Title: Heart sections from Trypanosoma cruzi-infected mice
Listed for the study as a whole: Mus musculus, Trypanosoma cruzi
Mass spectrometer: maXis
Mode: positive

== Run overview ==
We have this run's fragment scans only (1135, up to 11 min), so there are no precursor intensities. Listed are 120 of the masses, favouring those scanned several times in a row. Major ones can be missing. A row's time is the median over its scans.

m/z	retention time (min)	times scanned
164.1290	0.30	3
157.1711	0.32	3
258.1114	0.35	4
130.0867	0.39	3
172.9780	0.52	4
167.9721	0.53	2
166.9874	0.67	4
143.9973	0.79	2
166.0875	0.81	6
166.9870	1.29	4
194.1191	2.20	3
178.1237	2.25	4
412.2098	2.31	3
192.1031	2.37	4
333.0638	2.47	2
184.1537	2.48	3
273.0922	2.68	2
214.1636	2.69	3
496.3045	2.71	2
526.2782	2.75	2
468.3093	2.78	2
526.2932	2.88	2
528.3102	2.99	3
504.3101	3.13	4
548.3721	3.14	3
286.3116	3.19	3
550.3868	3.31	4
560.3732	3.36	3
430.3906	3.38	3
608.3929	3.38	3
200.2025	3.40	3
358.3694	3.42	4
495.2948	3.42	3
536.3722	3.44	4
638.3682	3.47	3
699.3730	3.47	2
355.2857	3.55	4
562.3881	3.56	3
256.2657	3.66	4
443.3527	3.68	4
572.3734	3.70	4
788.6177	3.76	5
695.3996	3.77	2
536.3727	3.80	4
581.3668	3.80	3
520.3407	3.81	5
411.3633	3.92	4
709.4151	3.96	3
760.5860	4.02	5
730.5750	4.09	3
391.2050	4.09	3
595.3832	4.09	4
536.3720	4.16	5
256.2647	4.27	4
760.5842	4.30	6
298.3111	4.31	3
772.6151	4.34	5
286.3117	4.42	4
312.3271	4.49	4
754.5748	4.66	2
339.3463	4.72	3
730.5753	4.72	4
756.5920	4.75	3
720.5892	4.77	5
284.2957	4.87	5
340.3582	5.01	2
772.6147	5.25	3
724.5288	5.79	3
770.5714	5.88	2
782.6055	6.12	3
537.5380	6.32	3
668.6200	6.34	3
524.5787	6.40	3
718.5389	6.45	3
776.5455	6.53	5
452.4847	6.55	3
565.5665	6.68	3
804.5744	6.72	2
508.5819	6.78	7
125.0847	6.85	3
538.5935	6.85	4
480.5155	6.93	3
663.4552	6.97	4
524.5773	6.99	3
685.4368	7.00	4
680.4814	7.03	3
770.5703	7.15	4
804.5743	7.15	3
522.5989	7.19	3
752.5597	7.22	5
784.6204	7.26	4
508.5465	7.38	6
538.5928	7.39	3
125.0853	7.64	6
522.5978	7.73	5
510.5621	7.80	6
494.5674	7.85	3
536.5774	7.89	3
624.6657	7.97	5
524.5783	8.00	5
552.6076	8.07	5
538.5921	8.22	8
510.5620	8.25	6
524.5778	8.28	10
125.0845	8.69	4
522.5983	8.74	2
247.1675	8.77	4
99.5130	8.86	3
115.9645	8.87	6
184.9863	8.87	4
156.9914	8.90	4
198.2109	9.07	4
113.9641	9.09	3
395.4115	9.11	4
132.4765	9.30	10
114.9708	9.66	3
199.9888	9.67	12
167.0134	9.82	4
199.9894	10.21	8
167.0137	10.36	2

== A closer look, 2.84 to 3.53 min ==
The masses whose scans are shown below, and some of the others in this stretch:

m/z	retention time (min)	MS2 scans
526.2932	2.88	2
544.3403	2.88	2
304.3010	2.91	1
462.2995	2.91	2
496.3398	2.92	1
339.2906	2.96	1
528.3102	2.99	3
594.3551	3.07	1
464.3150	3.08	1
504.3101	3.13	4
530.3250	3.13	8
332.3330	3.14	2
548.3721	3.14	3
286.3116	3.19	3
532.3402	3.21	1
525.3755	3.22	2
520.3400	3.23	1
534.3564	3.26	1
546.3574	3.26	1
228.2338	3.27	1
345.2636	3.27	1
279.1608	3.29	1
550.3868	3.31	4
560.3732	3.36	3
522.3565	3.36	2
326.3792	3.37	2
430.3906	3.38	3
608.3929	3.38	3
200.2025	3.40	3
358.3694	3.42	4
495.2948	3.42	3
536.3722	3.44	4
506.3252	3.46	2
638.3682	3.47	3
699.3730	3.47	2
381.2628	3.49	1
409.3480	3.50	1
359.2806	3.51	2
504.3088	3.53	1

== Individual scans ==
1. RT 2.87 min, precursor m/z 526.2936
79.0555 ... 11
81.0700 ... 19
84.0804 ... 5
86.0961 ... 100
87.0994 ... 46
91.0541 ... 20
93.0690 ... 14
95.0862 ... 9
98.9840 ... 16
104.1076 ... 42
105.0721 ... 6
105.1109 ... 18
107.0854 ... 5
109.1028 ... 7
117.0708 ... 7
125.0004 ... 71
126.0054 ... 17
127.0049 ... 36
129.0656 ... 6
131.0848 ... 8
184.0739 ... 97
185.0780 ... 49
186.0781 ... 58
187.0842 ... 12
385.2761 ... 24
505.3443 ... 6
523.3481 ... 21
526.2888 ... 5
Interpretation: Tentative composition C27H45NO7P+.
Peaks: 526.2888 C27H45NO7P+ precursor; 385.2761 C25H37O3+; 186.0781 C8H12NO4+; 131.0848 C10H11+; 117.0708 C9H9+; 109.1028 C8H13+; 107.0854 C8H11+; 104.1076 C5H14NO+; 98.9840 H4O4P+; 95.0862 C7H11+; 93.0690 C7H9+; 91.0541 C7H7+; 86.0961 C5H12N+; 84.0804 C5H10N+; 81.0700 C6H9+; 79.0555 C6H7+

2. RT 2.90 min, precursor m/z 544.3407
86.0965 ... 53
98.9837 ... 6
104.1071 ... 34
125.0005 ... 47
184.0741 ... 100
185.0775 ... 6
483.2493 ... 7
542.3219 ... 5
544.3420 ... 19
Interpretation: A weak lead: LPC 20:4, C28H50NO7P, [M+H]+.
Peaks: 544.3420 C28H51NO7P+ precursor; 104.1071 C5H14NO+; 98.9837 H4O4P+; 86.0965 C5H12N+

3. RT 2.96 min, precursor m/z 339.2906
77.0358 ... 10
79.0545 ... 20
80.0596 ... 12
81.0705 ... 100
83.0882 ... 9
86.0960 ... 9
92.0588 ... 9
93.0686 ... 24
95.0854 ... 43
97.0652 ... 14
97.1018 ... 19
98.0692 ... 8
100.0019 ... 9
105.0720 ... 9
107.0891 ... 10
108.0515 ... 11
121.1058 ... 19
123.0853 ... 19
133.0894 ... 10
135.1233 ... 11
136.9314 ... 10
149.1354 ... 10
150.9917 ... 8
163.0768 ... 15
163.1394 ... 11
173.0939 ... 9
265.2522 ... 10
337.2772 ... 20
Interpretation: The ion is C21H39O3+.
Peaks: 265.2522 C18H33O+; 97.1018 C7H13+; 97.0652 C6H9O+; 95.0854 C7H11+; 93.0686 C7H9+; 81.0705 C6H9+; 79.0545 C6H7+

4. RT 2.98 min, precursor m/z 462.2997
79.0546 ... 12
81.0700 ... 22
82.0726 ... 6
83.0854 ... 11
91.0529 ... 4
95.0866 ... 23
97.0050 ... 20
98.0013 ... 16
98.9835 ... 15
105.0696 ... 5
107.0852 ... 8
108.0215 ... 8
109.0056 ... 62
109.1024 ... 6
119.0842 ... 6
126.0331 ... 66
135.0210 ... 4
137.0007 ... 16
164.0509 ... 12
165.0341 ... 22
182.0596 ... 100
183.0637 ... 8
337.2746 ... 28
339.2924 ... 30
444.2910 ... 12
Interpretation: Precursor loses H2O to 444.2910. Ranked ion formulas (unconfirmed): C23H45NO6P+ 0.79. If right, neutral C23H44NO6P, [M+H]+. Under C23H45NO6P+: assigned product ions: 444.2910 C23H43NO5P+, 339.2924 C21H39O3+, 337.2746 C21H37O3+, 137.0007 C3H6O4P+, 135.0210 C4H8O3P+, 119.0842 C9H11+, 109.1024 C8H13+, 109.0056 C2H6O3P+, 107.0852 C8H11+, 105.0696 C8H9+, 98.9835 H4O4P+, 97.0050 CH6O3P+, 95.0866 C7H11+, 91.0529 C7H7+, 83.0854 C6H11+, 81.0700 C6H9+, 79.0546 C6H7+. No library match.

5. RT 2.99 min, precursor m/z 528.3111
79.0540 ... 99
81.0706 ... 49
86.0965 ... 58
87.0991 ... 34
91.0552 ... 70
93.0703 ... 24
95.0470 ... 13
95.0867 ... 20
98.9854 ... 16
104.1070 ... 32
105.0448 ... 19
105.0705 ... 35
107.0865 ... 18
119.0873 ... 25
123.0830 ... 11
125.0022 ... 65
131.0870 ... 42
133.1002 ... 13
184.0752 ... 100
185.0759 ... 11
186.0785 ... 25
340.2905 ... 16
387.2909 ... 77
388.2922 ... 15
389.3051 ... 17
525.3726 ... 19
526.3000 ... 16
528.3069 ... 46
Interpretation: The ion is C27H47NO7P+. Class: Glycerophospholipids. A better scan would help confirm this.
Peaks: 389.3051 C25H41O3+; 387.2909 C25H39O3+; 133.1002 C10H13+; 131.0870 C10H11+; 119.0873 C9H11+; 107.0865 C8H11+; 105.0705 C8H9+; 104.1070 C5H14NO+; 98.9854 H4O4P+; 95.0867 C7H11+; 93.0703 C7H9+; 91.0552 C7H7+; 86.0965 C5H12N+; 81.0706 C6H9+; 79.0540 C6H7+

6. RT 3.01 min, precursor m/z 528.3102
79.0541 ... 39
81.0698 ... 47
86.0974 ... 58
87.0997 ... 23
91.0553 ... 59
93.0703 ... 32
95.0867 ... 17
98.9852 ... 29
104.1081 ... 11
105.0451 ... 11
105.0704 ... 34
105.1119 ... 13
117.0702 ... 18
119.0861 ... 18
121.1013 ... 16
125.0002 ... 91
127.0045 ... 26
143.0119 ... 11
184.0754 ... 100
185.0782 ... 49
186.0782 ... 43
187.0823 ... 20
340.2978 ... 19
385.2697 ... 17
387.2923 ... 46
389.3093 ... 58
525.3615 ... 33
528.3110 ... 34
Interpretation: The ion is C27H47NO7P+. Class: Glycerophospholipids. A better scan would help confirm this.
Peaks: 528.3110 C27H47NO7P+ precursor; 389.3093 C25H41O3+; 387.2923 C25H39O3+; 186.0782 C8H12NO4+; 121.1013 C9H13+; 119.0861 C9H11+; 117.0702 C9H9+; 105.0704 C8H9+; 104.1081 C5H14NO+; 98.9852 H4O4P+; 95.0867 C7H11+; 93.0703 C7H9+; 91.0553 C7H7+; 86.0974 C5H12N+; 81.0698 C6H9+; 79.0541 C6H7+

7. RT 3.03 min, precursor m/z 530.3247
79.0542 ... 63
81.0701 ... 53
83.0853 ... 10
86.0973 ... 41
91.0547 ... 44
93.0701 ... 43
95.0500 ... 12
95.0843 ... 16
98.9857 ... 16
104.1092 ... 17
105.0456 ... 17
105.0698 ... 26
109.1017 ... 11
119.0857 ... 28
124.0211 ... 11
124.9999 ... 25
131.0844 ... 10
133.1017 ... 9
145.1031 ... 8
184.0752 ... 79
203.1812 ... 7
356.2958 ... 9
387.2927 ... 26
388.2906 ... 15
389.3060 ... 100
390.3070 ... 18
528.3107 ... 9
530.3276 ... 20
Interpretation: Tentative composition C27H49NO7P+. Class: Glycerophospholipids.
Peaks: 530.3276 C27H49NO7P+ precursor; 389.3060 C25H41O3+; 387.2927 C25H39O3+; 356.2958 C24H38NO+; 203.1812 C15H23+; 145.1031 C11H13+; 133.1017 C10H13+; 131.0844 C10H11+; 119.0857 C9H11+; 109.1017 C8H13+; 105.0698 C8H9+; 98.9857 H4O4P+; 95.0843 C7H11+; 95.0500 C6H7O+; 93.0701 C7H9+; 91.0547 C7H7+; 86.0973 C5H12N+; 83.0853 C6H11+; 81.0701 C6H9+; 79.0542 C6H7+

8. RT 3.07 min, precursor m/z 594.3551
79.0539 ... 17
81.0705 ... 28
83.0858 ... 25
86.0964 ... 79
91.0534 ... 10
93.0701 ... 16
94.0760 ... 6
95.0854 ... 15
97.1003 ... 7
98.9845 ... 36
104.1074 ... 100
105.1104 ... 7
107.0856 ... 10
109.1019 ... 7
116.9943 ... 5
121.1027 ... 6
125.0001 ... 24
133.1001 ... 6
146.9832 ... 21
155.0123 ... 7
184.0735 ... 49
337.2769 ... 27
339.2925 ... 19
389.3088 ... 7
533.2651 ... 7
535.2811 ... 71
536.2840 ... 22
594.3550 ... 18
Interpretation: Probably LPC 22:4, C30H54NO7P, as [M+Na]+.
Peaks: 594.3550 C30H54NNaO7P+ precursor; 535.2811 C27H45NaO7P+; 337.2769 C21H37O3+; 121.1027 C9H13+; 109.1019 C8H13+; 107.0856 C8H11+; 104.1074 C5H14NO+; 97.1003 C7H13+; 95.0854 C7H11+; 93.0701 C7H9+; 86.0964 C5H12N+; 83.0858 C6H11+; 81.0705 C6H9+; 79.0539 C6H7+

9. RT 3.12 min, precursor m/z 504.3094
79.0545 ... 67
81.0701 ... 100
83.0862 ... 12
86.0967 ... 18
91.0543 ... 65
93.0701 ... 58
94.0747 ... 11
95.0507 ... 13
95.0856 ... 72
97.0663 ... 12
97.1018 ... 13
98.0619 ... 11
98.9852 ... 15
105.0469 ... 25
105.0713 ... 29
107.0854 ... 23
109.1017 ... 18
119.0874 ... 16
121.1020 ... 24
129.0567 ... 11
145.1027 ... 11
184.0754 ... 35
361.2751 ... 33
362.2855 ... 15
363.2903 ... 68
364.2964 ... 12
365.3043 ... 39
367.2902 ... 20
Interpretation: The ion is C25H47NO7P+. Class: Glycerophospholipids.
Peaks: 365.3043 C23H41O3+; 363.2903 C23H39O3+; 362.2855 C19H41NO3P+; 361.2751 C23H37O3+; 145.1027 C11H13+; 121.1020 C9H13+; 119.0874 C9H11+; 109.1017 C8H13+; 107.0854 C8H11+; 105.0713 C8H9+; 98.9852 H4O4P+; 98.0619 C5H8NO+; 97.1018 C7H13+; 97.0663 C6H9O+; 95.0856 C7H11+; 95.0507 C6H7O+; 93.0701 C7H9+; 91.0543 C7H7+; 86.0967 C5H12N+; 83.0862 C6H11+; 81.0701 C6H9+; 79.0545 C6H7+

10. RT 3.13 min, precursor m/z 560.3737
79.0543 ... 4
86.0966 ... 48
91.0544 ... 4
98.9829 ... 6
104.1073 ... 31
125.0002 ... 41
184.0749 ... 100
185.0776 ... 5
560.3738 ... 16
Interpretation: Tentative composition C27H56NNaO7P+. This ion alone may not settle the call.
Peaks: 560.3738 C27H56NNaO7P+ precursor; 104.1073 C5H14NO+; 91.0544 C7H7+; 86.0966 C5H12N+; 79.0543 C6H7+

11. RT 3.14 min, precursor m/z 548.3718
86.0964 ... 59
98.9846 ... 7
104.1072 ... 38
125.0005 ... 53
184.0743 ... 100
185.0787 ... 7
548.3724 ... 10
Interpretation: [M+H]+ of LPC 20:2, C28H54NO7P (rule-based lipid annotation).
Peaks: 548.3724 C28H55NO7P+ precursor; 104.1072 C5H14NO+; 98.9846 H4O4P+; 86.0964 C5H12N+

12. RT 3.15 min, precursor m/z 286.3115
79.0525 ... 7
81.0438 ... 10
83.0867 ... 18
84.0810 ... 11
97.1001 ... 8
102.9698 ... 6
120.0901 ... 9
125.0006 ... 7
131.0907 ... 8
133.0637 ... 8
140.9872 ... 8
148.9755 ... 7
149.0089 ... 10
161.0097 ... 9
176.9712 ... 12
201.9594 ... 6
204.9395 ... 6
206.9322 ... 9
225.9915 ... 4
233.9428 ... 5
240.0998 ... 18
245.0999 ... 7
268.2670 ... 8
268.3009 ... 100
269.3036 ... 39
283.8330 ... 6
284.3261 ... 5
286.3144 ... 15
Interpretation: A weak lead: SPB 18:0;O, C18H39NO, [M+H]+.
Peaks: 268.3009 C18H38N+; 97.1001 C7H13+; 84.0810 C5H10N+; 83.0867 C6H11+

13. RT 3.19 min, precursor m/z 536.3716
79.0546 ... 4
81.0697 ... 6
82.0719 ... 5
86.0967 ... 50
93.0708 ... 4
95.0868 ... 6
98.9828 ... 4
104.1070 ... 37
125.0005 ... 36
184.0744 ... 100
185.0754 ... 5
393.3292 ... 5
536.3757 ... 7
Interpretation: [M+H]+ of LPC 19:1, C27H54NO7P (rule-based lipid annotation).
Peaks: 536.3757 C27H55NO7P+ precursor; 104.1070 C5H14NO+; 98.9828 H4O4P+; 95.0868 C7H11+; 93.0708 C7H9+; 86.0967 C5H12N+; 81.0697 C6H9+; 79.0546 C6H7+

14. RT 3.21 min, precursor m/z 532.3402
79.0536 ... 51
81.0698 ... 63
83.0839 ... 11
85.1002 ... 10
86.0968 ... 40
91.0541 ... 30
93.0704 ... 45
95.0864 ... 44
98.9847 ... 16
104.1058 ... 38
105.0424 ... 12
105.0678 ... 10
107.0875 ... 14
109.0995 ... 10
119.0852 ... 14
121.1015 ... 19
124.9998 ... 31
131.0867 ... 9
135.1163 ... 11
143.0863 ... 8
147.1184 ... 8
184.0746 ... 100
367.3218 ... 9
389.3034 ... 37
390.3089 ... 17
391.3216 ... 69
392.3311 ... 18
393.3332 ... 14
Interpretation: The ion is C27H51NO7P+. Class: Glycerophospholipids.
Peaks: 392.3311 C21H47NO3P+; 391.3216 C25H43O3+; 389.3034 C25H41O3+; 367.3218 C23H43O3+; 147.1184 C11H15+; 143.0863 C11H11+; 135.1163 C10H15+; 131.0867 C10H11+; 121.1015 C9H13+; 119.0852 C9H11+; 109.0995 C8H13+; 107.0875 C8H11+; 104.1058 C5H14NO+; 98.9847 H4O4P+; 95.0864 C7H11+; 93.0704 C7H9+; 91.0541 C7H7+; 86.0968 C5H12N+; 85.1002 C6H13+; 83.0839 C6H11+; 81.0698 C6H9+; 79.0536 C6H7+

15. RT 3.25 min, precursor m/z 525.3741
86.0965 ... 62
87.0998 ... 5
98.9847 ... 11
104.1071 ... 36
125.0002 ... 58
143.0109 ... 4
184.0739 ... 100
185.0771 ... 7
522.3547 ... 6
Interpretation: The ion is C26H55NO7P+. The selected precursor is its M+1 isotope peak.

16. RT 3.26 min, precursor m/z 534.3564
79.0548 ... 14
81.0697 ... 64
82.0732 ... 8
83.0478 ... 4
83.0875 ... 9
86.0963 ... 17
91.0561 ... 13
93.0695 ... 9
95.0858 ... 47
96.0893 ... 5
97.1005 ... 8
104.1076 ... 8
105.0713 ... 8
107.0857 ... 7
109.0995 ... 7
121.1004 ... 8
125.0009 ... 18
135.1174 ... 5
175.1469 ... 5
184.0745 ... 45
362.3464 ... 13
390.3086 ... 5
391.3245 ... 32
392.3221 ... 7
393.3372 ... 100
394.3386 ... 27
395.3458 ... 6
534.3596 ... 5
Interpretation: The ion is C27H53NO7P+. Class: Glycerophospholipids.
Peaks: 534.3596 C27H53NO7P+ precursor; 393.3372 C25H45O3+; 391.3245 C25H43O3+; 362.3464 C24H44NO+; 175.1469 C13H19+; 135.1174 C10H15+; 121.1004 C9H13+; 109.0995 C8H13+; 107.0857 C8H11+; 105.0713 C8H9+; 104.1076 C5H14NO+; 97.1005 C7H13+; 95.0858 C7H11+; 93.0695 C7H9+; 91.0561 C7H7+; 86.0963 C5H12N+; 83.0875 C6H11+; 83.0478 C5H7O+; 81.0697 C6H9+; 79.0548 C6H7+

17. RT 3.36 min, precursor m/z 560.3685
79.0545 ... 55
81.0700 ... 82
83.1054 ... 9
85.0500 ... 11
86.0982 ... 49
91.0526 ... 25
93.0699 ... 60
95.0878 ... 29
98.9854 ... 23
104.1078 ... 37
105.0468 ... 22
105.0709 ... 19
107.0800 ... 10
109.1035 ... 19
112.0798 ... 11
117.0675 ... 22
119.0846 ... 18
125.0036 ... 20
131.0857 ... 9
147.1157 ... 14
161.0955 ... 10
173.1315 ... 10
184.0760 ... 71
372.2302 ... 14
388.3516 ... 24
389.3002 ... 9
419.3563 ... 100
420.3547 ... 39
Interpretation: The ion is C29H55NO7P+. Class: Glycerophospholipids.
Peaks: 419.3563 C27H47O3+; 372.2302 C19H35NO4P+; 173.1315 C13H17+; 161.0955 C11H13O+; 147.1157 C11H15+; 131.0857 C10H11+; 119.0846 C9H11+; 105.0709 C8H9+; 104.1078 C5H14NO+; 98.9854 H4O4P+; 93.0699 C7H9+; 91.0526 C7H7+; 86.0982 C5H12N+; 81.0700 C6H9+; 79.0545 C6H7+

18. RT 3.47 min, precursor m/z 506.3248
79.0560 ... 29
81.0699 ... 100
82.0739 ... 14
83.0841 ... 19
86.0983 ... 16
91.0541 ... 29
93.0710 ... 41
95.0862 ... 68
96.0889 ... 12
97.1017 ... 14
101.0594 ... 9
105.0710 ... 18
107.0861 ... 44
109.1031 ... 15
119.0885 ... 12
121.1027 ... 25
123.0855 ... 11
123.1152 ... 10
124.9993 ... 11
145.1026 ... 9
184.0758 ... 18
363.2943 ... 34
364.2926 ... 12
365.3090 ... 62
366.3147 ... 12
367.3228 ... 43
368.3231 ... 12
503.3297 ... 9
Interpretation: Precursor ion composition C25H49NO7P+; no structure assigned.
Peaks: 367.3228 C23H43O3+; 365.3090 C23H41O3+; 363.2943 C23H39O3+; 145.1026 C11H13+; 123.1152 C9H15+; 121.1027 C9H13+; 109.1031 C8H13+; 107.0861 C8H11+; 105.0710 C8H9+; 101.0594 C5H9O2+; 97.1017 C7H13+; 95.0862 C7H11+; 93.0710 C7H9+; 91.0541 C7H7+; 86.0983 C5H12N+; 83.0841 C6H11+; 81.0699 C6H9+; 79.0560 C6H7+

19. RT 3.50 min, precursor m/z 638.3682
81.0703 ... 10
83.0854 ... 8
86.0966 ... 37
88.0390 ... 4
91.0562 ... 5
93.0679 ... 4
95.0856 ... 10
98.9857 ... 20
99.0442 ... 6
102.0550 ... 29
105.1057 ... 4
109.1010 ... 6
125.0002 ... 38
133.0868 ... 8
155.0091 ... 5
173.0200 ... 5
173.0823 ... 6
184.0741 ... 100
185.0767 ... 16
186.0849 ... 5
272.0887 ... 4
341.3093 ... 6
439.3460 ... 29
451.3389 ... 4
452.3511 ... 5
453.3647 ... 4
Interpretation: A weak lead: PS 24:1;O, C30H56NO11P, [M+H]+.
Peaks: 452.3511 C23H51NO5P+; 272.0887 C8H19NO7P+; 173.0823 C8H13O4+; 173.0200 C3H10O6P+; 155.0091 C3H8O5P+; 133.0868 C6H13O3+; 109.1010 C8H13+; 102.0550 C4H8NO2+; 99.0442 C5H7O2+; 98.9857 H4O4P+; 95.0856 C7H11+; 91.0562 C7H7+; 88.0390 C3H6NO2+; 86.0966 C5H12N+; 83.0854 C6H11+; 81.0703 C6H9+

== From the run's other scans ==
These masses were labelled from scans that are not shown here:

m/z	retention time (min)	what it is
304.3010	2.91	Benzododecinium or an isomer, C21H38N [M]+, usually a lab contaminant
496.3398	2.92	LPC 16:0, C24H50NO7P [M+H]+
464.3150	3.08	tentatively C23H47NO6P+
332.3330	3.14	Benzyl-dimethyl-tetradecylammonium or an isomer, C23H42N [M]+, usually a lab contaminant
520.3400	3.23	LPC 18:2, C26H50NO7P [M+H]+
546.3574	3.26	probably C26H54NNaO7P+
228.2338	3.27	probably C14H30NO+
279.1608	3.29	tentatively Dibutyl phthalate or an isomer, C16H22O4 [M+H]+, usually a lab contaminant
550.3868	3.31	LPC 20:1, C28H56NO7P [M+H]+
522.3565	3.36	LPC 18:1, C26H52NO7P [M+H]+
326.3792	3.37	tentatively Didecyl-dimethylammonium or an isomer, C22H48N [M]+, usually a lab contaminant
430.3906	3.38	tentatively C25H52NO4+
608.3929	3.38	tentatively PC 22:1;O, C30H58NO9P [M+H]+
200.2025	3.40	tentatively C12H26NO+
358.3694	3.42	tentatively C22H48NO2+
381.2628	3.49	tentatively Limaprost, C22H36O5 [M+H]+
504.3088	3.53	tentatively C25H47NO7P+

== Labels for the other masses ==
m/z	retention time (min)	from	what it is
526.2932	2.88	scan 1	tentatively C27H45NO7P+
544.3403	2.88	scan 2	tentatively LPC 20:4, C28H50NO7P [M+H]+
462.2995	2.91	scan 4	no label
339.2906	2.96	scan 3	C21H39O3+
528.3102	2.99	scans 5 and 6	probably C27H47NO7P+
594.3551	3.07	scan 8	likely LPC 22:4, C30H54NO7P [M+Na]+
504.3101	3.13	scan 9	C25H47NO7P+
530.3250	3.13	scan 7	tentatively C27H49NO7P+
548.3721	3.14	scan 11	LPC 20:2, C28H54NO7P [M+H]+
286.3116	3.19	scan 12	tentatively SPB 18:0;O, C18H39NO [M+H]+
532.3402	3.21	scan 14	C27H51NO7P+
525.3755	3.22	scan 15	perhaps an isotope peak of C26H55NO7P+
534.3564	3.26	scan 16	C27H53NO7P+
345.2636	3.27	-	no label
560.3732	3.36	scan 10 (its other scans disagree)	tentatively C27H56NNaO7P+
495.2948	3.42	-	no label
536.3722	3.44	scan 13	LPC 19:1, C27H54NO7P [M+H]+
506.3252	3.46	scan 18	C25H49NO7P+
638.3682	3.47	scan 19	tentatively PS 24:1;O, C30H56NO11P [M+H]+
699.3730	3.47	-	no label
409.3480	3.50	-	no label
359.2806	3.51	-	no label